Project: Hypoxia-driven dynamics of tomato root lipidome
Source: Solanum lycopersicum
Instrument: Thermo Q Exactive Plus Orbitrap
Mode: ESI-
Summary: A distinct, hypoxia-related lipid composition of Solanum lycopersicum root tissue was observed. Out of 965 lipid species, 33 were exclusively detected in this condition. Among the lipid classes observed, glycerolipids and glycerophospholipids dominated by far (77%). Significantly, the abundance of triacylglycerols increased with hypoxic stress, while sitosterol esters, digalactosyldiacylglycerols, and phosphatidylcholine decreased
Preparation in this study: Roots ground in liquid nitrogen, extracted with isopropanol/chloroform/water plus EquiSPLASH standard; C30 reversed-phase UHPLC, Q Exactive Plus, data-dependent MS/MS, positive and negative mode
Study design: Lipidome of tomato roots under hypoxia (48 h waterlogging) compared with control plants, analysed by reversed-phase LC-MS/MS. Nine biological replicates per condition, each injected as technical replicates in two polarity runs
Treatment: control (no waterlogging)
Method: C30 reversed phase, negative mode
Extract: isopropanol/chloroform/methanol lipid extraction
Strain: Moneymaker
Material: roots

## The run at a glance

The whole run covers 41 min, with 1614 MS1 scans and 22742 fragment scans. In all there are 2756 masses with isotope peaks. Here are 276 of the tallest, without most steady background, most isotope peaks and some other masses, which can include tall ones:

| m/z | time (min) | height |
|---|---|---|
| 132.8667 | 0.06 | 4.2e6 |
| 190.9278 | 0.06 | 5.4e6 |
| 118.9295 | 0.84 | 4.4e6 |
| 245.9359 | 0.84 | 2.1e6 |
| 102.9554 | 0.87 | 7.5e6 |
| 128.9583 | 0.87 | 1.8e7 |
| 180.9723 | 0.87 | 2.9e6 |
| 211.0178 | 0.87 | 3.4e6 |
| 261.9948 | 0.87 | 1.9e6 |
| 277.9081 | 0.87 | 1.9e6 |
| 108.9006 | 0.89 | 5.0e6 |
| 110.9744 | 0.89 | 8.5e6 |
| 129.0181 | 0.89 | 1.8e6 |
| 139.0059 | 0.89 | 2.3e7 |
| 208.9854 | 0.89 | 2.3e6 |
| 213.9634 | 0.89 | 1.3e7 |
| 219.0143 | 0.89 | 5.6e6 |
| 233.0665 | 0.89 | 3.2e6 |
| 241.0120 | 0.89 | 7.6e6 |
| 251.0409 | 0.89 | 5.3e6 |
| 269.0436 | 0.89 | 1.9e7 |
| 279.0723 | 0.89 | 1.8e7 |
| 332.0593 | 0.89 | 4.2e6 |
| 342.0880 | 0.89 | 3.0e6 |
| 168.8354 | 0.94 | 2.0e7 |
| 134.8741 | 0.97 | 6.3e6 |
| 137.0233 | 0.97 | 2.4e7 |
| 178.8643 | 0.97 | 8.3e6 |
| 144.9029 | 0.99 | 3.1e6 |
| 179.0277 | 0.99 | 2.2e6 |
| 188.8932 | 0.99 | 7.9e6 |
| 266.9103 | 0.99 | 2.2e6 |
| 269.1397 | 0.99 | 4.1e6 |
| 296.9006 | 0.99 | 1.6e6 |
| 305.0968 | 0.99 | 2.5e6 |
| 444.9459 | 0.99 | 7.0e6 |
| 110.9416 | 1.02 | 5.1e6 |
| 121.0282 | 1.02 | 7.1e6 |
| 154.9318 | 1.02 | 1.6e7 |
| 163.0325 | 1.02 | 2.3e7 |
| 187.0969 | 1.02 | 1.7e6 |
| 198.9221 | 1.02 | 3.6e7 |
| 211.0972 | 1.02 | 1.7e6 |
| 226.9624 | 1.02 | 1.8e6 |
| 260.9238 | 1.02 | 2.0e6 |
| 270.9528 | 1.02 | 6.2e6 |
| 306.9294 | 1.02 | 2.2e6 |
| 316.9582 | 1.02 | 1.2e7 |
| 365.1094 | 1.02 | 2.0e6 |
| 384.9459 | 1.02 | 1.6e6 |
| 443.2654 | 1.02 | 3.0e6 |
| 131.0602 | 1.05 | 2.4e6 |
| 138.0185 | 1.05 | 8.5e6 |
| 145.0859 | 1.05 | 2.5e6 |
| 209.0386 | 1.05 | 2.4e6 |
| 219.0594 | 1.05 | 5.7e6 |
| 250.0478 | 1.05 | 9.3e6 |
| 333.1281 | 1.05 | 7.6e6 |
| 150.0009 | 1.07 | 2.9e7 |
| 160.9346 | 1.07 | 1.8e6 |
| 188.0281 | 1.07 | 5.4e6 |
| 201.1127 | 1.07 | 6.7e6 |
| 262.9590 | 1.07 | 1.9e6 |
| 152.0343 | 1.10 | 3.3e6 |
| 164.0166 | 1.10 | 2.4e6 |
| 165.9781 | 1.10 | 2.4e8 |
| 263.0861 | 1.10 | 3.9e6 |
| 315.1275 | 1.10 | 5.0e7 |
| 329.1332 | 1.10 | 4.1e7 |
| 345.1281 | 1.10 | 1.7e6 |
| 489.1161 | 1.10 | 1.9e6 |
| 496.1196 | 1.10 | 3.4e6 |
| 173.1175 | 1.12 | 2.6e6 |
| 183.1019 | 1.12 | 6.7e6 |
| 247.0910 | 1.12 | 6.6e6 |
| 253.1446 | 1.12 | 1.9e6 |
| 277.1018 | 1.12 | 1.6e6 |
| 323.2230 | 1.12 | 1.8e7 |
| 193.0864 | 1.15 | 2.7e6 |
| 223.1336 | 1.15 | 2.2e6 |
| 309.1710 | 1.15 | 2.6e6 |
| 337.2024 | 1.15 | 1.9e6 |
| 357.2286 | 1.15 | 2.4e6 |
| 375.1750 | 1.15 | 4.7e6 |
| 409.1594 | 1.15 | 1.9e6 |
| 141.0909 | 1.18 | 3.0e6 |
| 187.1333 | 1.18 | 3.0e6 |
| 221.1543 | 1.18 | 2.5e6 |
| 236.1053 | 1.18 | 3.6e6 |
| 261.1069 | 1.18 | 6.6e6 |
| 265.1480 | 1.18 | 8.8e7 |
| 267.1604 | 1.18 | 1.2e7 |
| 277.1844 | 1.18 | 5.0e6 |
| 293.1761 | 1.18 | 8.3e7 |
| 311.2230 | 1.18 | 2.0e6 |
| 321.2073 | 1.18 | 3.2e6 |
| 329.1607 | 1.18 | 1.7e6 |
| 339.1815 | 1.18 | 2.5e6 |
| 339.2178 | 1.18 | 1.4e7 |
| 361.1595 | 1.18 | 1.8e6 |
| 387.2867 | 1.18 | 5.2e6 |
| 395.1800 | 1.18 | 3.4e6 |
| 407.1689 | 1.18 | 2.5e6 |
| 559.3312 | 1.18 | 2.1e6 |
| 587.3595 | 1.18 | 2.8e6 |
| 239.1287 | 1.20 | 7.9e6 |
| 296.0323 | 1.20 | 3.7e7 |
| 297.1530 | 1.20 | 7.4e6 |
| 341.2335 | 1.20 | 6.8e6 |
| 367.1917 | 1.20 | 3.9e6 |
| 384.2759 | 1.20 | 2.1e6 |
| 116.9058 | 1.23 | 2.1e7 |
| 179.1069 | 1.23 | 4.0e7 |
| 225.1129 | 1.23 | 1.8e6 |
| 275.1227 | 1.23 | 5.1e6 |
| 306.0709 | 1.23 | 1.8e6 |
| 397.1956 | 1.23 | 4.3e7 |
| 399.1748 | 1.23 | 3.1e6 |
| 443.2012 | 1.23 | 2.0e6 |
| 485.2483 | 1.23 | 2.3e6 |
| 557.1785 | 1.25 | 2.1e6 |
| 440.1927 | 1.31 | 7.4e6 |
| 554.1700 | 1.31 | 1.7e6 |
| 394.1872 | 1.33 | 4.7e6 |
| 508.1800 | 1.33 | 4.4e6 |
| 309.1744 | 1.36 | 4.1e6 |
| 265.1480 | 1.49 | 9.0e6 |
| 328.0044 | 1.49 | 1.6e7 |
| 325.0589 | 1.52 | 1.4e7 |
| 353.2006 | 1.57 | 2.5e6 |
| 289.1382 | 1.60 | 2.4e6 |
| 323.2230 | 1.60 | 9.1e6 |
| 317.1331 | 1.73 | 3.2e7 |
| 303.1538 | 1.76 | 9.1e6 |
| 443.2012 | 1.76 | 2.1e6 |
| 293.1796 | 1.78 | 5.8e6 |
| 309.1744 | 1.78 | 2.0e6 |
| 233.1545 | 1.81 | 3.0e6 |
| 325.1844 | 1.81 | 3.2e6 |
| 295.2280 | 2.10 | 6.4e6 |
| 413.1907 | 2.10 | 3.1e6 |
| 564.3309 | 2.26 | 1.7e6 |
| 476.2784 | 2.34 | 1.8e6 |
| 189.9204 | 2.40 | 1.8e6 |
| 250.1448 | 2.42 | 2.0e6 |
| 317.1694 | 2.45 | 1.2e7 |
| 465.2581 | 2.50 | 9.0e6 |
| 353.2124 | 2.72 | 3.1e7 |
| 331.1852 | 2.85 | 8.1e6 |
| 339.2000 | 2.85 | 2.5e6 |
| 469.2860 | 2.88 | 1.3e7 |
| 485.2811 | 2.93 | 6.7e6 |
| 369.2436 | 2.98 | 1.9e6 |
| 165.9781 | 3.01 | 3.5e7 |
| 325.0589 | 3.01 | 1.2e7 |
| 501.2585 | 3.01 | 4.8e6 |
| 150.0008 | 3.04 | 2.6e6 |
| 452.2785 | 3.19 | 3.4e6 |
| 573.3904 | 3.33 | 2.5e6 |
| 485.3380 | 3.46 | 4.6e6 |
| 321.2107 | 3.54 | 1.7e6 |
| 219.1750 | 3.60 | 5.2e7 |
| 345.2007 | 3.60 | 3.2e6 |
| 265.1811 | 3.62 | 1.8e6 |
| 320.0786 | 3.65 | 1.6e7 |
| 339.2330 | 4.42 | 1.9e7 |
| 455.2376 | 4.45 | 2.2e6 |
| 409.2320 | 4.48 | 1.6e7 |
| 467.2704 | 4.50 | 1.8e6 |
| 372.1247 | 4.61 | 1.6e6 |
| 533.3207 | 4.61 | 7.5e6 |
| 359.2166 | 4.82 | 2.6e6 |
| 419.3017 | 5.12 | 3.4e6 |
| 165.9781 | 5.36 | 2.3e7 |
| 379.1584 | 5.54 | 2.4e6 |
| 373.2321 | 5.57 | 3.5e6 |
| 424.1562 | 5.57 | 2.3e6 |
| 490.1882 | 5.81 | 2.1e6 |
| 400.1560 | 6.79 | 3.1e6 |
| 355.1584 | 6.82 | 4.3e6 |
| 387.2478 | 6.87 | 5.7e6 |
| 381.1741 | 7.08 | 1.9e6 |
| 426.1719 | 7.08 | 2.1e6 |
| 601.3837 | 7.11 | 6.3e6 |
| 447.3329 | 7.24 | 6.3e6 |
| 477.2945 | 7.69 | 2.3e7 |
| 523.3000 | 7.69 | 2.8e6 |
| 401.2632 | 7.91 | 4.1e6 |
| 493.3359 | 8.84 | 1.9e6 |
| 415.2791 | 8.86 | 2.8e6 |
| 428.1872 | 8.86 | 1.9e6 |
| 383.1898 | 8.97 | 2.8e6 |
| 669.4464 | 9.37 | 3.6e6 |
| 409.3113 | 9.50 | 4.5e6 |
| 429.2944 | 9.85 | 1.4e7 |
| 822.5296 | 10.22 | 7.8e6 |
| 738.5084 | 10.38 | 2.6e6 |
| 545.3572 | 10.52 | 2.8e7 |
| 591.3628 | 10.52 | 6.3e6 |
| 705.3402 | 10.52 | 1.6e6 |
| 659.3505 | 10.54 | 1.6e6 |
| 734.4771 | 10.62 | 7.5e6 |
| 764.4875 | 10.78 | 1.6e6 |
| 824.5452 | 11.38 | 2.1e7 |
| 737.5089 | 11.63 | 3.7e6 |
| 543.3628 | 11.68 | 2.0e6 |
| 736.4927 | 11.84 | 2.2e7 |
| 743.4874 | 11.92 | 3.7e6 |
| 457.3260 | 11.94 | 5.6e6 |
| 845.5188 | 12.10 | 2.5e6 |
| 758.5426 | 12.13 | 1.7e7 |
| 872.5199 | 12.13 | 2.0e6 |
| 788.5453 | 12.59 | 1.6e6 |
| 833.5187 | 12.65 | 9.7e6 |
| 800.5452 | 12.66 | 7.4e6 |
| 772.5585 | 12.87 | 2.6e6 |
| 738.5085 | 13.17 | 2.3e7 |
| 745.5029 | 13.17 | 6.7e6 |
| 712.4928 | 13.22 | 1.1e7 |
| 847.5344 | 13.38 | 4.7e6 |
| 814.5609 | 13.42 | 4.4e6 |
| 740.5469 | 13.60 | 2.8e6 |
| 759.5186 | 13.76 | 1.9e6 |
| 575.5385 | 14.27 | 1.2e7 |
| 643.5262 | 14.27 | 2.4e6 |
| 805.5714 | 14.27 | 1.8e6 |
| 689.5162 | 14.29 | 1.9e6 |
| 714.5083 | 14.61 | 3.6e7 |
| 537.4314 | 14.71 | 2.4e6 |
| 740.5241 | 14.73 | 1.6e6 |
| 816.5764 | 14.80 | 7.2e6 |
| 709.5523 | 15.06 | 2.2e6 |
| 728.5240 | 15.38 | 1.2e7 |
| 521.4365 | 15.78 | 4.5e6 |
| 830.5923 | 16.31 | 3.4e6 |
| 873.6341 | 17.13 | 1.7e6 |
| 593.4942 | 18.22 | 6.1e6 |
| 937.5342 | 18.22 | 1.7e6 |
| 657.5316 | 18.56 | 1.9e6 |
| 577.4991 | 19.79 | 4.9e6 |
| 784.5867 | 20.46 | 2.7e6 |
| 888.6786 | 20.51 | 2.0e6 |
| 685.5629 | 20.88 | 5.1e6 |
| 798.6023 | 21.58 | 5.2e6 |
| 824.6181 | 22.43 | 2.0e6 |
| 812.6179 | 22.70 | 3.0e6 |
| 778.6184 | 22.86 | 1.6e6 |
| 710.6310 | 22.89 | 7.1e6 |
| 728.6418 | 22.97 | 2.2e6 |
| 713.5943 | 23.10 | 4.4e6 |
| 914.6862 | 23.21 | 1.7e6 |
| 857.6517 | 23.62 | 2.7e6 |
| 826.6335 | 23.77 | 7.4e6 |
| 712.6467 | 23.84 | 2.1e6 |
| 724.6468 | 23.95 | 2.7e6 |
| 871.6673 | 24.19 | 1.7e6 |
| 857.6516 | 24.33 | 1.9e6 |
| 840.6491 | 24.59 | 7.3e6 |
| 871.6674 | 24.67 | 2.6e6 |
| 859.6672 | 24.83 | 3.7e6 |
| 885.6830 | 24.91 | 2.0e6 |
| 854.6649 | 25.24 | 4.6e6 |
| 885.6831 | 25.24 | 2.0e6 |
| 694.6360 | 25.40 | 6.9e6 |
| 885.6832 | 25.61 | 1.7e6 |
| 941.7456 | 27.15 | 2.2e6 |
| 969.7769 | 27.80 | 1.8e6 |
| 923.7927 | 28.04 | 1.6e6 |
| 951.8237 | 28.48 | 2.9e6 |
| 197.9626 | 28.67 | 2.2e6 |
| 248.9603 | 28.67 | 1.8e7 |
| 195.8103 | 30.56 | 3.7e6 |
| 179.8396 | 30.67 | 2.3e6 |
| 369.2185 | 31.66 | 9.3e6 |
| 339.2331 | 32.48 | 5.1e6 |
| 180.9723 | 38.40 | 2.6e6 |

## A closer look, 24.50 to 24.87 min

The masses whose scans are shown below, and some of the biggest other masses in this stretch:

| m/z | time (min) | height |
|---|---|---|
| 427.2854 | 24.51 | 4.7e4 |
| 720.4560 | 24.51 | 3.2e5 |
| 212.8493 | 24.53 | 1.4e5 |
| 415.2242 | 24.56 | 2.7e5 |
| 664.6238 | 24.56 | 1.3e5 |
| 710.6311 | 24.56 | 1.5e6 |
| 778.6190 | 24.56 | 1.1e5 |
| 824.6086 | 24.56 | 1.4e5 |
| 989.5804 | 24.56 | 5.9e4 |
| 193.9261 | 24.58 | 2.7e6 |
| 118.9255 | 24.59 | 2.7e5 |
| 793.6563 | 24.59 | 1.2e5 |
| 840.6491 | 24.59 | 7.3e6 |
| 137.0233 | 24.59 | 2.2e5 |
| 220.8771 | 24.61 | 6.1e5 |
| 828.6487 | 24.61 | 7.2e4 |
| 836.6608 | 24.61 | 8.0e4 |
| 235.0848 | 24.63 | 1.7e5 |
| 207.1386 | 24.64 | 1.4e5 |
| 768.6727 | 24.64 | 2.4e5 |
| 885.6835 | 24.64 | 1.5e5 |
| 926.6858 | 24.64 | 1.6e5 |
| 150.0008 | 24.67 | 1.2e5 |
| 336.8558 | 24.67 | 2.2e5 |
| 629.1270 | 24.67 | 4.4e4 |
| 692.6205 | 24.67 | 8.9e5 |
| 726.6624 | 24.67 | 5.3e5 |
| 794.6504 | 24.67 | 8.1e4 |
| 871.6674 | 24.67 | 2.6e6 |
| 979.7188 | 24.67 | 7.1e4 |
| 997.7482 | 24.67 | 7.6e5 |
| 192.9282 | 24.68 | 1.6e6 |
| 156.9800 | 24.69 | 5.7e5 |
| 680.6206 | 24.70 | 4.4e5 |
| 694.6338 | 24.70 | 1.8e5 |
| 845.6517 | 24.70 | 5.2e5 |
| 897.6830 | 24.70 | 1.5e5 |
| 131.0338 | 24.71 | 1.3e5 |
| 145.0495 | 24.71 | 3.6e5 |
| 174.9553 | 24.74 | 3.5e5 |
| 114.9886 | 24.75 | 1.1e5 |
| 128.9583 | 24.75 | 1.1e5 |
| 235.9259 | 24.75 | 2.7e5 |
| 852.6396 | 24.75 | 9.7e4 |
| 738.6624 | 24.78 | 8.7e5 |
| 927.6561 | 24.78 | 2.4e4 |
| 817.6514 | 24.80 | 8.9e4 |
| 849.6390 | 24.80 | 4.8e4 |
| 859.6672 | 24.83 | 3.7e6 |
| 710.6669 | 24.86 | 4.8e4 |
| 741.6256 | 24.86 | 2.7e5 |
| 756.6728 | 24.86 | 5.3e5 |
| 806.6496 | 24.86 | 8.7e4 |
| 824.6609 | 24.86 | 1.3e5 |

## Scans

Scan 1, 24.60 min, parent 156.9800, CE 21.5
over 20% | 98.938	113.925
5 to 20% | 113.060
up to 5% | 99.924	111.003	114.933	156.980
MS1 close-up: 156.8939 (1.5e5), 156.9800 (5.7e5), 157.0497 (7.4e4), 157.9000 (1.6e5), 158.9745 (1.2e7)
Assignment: Reads as inorganic or metal-containing ion.

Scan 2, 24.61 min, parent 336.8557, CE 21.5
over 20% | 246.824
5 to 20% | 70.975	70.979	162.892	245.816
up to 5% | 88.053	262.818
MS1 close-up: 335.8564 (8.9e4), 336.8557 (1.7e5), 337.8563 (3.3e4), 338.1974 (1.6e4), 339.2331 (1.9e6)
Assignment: Reads as inorganic or metal-containing ion.

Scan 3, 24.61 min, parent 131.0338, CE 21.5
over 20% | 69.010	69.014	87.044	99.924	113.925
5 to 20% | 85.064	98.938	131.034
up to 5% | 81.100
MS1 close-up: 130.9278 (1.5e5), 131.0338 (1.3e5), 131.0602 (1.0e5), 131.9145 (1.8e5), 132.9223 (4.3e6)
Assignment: Neutral losses: CO2 to 87.044. The spectrum may be mixed.

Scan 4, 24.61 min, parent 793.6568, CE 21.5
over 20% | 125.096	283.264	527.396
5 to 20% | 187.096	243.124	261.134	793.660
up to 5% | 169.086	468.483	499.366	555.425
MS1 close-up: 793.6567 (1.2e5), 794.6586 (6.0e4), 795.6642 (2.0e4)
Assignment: Ion formula C48H89O8-; adduct and structure open.

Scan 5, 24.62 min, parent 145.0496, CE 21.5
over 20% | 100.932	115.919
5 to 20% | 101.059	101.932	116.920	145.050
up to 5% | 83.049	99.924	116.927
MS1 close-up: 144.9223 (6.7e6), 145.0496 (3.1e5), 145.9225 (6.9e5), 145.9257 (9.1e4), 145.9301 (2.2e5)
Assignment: Reads as inorganic or metal-containing ion. The spectrum may be mixed.

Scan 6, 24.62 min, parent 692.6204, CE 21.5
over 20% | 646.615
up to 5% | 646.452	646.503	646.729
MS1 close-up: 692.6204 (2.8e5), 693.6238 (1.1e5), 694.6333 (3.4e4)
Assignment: Ion formula C43H82NO5-; adduct and structure open. Likely class: Sphingolipids.
Peak assignments:
m/z 646.615 C42H80NO3- (loss of CH2O2)

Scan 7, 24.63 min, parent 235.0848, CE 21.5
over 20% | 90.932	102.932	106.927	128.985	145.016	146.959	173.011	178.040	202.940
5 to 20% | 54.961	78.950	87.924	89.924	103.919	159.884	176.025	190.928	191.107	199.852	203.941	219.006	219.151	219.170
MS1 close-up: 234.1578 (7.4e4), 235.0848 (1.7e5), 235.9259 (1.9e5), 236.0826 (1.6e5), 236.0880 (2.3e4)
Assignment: Reads as inorganic or metal-containing ion. This scan alone may not settle the call.

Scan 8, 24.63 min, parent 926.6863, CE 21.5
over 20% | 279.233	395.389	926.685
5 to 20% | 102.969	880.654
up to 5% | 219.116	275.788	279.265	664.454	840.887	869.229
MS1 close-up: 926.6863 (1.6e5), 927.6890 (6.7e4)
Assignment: Probably PS 46:2, C52H98NO10P, as [M-H]-.
Peak assignments:
m/z 926.685 C52H97NO10P- precursor
m/z 664.454 C34H67NO9P-
m/z 395.389 C26H51O2-
m/z 279.233 C18H31O2-
m/z 219.116 C10H20O3P-

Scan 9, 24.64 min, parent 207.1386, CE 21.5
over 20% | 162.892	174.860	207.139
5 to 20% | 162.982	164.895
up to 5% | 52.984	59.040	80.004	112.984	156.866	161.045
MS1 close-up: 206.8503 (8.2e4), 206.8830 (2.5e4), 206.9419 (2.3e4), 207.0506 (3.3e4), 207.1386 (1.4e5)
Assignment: Reads as inorganic or metal-containing ion. The spectrum may be mixed.

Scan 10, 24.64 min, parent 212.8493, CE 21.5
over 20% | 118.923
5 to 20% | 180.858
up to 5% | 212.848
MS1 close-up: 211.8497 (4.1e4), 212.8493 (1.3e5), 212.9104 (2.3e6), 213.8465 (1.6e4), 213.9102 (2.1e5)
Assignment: Reads as inorganic or metal-containing ion. The spectrum may be mixed.

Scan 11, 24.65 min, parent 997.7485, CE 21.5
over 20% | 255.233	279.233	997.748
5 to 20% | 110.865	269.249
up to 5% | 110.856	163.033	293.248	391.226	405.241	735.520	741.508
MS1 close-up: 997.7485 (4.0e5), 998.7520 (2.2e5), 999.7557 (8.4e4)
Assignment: Ion C57H106O11P-, likely [M-H]- of C57H107O11P; structure open.
Ranked candidates for C57H107O11P [M-H]-:
CCCCCC=CCC=CCCCCCCCC(=O)OC(COC(=O)CCCCCCCCCCCCCCC)COP(=O)(O)OCC(O)COC(=O)CCCCCCCCCCCCCCCC (in silico) 0.12
CCCCCC=CCC=CCCCCCCCC(=O)OC(COC(=O)CCCCCCCCCCCCCCCC)COP(=O)(O)OCC(O)COC(=O)CCCCCCCCCCCCCCC (in silico) 0.05
CCCCCC=CCC=CCCCCCCCC(=O)OC(COC(=O)CCCCCCCCCCCCCCCC)COP(=O)(O)OCC(CO)OC(=O)CCCCCCCCCCCCCCC (in silico) 0.03
not listed 0.80
Peak assignments:
m/z 997.748 C57H106O11P- precursor
m/z 735.520 C39H76O10P-
m/z 405.241 C20H38O6P-
m/z 391.226 C19H36O6P-
m/z 293.248 C19H33O2-
m/z 279.233 C18H31O2-
m/z 269.249 C17H33O2-
m/z 255.233 C16H31O2-

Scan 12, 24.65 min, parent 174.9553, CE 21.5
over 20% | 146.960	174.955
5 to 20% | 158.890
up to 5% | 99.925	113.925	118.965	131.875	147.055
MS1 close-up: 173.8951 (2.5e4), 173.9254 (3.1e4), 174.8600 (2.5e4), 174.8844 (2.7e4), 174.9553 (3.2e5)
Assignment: Reads as inorganic or metal-containing ion.

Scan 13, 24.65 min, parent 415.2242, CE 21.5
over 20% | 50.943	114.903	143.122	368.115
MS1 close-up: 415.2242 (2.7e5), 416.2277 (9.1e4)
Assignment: Best ion formula, uncertain: C23H31N2O5-. Another ion of the same compound would help confirm this. Some main peaks are unassigned, so the spectrum may be mixed.

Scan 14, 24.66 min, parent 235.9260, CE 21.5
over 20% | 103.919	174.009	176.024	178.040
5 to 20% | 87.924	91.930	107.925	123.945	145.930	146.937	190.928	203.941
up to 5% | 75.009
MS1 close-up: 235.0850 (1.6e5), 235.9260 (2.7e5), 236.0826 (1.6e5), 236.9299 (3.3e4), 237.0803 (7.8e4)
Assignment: Reads as inorganic or metal-containing ion.

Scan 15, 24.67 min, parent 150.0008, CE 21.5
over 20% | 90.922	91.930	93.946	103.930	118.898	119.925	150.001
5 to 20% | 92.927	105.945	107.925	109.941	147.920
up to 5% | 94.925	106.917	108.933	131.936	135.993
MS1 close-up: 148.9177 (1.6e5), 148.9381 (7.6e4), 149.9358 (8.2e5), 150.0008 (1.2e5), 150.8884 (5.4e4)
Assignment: Reads as inorganic or metal-containing ion. The spectrum may be mixed.

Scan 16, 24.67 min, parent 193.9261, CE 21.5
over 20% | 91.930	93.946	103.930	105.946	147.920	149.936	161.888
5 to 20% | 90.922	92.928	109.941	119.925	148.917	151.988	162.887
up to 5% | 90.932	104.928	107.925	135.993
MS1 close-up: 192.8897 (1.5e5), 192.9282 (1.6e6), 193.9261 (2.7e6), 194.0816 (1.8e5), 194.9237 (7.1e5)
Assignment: Reads as inorganic or metal-containing ion.

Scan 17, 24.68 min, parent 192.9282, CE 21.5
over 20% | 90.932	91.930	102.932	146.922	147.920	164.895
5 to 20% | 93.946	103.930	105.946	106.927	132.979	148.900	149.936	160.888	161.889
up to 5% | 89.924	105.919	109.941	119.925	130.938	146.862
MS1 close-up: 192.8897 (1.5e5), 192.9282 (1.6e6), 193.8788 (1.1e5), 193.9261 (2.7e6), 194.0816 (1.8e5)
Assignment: Reads as inorganic or metal-containing ion.

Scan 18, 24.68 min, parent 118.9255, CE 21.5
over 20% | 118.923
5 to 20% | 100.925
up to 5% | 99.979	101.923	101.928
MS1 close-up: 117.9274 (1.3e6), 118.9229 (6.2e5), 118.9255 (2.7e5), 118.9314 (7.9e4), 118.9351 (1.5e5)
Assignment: Reads as inorganic or metal-containing ion. This scan alone may not settle the call.

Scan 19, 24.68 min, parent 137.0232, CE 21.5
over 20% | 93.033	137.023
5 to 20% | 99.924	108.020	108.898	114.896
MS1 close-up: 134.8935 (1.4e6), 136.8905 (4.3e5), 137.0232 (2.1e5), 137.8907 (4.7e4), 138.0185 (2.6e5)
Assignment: Neutral losses: CO2 to 93.033. The spectrum may be mixed.

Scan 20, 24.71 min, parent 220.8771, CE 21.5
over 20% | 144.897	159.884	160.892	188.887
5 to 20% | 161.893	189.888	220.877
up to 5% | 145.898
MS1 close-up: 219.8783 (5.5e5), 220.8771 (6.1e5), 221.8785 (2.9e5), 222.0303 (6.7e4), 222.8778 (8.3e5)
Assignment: Reads as inorganic or metal-containing ion.

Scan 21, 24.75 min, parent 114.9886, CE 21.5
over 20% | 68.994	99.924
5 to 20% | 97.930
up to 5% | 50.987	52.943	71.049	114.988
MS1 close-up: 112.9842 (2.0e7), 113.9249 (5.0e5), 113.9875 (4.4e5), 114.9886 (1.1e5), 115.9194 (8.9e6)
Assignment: Reads as inorganic or metal-containing ion. This scan alone may not settle the call. The spectrum may be mixed.

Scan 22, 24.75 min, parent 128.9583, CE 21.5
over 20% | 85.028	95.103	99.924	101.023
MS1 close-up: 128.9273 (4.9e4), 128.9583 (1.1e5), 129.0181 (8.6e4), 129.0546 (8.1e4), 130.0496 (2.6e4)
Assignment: Reads as inorganic or metal-containing ion. This scan alone may not settle the call. The spectrum may be mixed.

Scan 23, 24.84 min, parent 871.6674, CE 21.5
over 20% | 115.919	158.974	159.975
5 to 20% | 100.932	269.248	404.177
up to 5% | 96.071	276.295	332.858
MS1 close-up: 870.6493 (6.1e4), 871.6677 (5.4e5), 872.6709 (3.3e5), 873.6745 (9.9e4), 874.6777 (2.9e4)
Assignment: Best ion formula, uncertain: C53H91O9-. Some main peaks are unassigned, so the spectrum may be mixed.

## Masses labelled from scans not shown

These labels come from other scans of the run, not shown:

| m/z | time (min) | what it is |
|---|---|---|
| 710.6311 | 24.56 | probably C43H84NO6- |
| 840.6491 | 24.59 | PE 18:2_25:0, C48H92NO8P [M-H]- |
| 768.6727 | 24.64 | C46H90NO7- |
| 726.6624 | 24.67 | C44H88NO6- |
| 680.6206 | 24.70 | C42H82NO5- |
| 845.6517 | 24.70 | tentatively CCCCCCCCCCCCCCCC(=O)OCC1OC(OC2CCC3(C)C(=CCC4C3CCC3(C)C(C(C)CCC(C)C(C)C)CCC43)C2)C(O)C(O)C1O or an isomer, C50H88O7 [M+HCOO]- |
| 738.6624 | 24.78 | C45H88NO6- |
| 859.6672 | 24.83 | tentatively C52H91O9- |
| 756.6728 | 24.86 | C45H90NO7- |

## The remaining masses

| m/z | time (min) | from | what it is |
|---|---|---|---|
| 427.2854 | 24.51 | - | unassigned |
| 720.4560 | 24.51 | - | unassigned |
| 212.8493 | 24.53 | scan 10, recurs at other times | probably an inorganic or metal-containing ion (perhaps background, or a peak's tail) |
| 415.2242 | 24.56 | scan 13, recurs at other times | tentatively C23H31N2O5- (the spectrum may be mixed) (perhaps background, or a peak's tail) |
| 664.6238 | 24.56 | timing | probably [M-H]- of the molecule that gives 710.6311 (C42H83NO4) |
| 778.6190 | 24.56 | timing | probably [M+HCOO+HCOONa]- of the molecule that gives 710.6311 (C42H83NO4) |
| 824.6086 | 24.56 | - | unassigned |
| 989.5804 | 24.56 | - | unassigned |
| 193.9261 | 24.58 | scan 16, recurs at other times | probably an inorganic or metal-containing ion (perhaps background, or a peak's tail) |
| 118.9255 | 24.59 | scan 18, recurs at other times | probably an inorganic or metal-containing ion (perhaps background, or a peak's tail) |
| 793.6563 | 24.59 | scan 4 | probably C48H89O8- |
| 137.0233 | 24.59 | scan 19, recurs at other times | unassigned (perhaps background, or a peak's tail) |
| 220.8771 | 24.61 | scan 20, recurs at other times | probably an inorganic or metal-containing ion (perhaps background, or a peak's tail) |
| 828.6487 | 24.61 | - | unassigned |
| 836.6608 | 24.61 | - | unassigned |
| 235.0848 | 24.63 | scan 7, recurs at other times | probably an inorganic or metal-containing ion (perhaps background, or a peak's tail) |
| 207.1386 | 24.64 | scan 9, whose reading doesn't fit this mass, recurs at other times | unassigned (perhaps background, or a peak's tail) |
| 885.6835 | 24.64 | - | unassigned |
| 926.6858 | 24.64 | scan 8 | likely PS 46:2, C52H98NO10P [M-H]- |
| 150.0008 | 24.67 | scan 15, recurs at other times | probably an inorganic or metal-containing ion (perhaps background, or a peak's tail) |
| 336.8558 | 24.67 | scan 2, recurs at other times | probably an inorganic or metal-containing ion (perhaps background, or a peak's tail) |
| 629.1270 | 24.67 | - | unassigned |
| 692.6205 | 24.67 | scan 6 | C43H82NO5- |
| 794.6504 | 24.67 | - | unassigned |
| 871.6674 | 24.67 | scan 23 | tentatively C53H91O9- (the spectrum may be mixed) |
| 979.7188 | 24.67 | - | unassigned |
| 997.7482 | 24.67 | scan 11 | probably C57H107O11P [M-H]- |
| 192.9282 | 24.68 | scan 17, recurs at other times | probably an inorganic or metal-containing ion (perhaps background, or a peak's tail) |
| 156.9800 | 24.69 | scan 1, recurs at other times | probably an inorganic or metal-containing ion (perhaps background, or a peak's tail) |
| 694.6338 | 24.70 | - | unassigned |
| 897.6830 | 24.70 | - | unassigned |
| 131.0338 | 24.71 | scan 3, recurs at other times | unassigned (perhaps background, or a peak's tail) |
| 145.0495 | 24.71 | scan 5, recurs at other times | probably an inorganic or metal-containing ion (perhaps background, or a peak's tail) |
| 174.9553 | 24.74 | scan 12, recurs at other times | probably an inorganic or metal-containing ion (perhaps background, or a peak's tail) |
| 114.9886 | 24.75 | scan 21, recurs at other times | probably an inorganic or metal-containing ion (perhaps background, or a peak's tail) |
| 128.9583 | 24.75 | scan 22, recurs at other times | probably an inorganic or metal-containing ion (perhaps background, or a peak's tail) |
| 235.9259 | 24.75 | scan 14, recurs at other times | probably an inorganic or metal-containing ion (perhaps background, or a peak's tail) |
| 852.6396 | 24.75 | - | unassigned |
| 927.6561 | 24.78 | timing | probably [M+HCOO+HCOONa]- of the molecule that gives 859.6672 (tentatively C51H90O7) |
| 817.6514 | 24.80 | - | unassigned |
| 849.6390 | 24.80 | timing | probably [M+Cl]- of the molecule that gives 859.6672 (tentatively C51H90O7) |
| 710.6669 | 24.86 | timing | probably [M-H]- of the molecule that gives 756.6728 (C44H89NO5) |
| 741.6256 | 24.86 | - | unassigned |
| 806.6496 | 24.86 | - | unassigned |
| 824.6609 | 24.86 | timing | probably [M+HCOO+HCOONa]- of the molecule that gives 756.6728 (C44H89NO5) |

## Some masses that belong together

- At 24.56 min, 3 masses probably come from one molecule, C42H83NO4: 710.6311 [M+HCOO]-, 664.6238 [M-H]- and 778.6190 [M+HCOO+HCOONa]-.
- At 24.83 min, 3 masses probably come from one molecule, C51H90O7: 859.6672 [M+HCOO]-, 849.6390 [M+Cl]- and 927.6561 [M+HCOO+HCOONa]-.
- At 24.86 min, 3 masses probably come from one molecule, C44H89NO5: 756.6728 [M+HCOO]-, 710.6669 [M-H]- and 824.6609 [M+HCOO+HCOONa]-.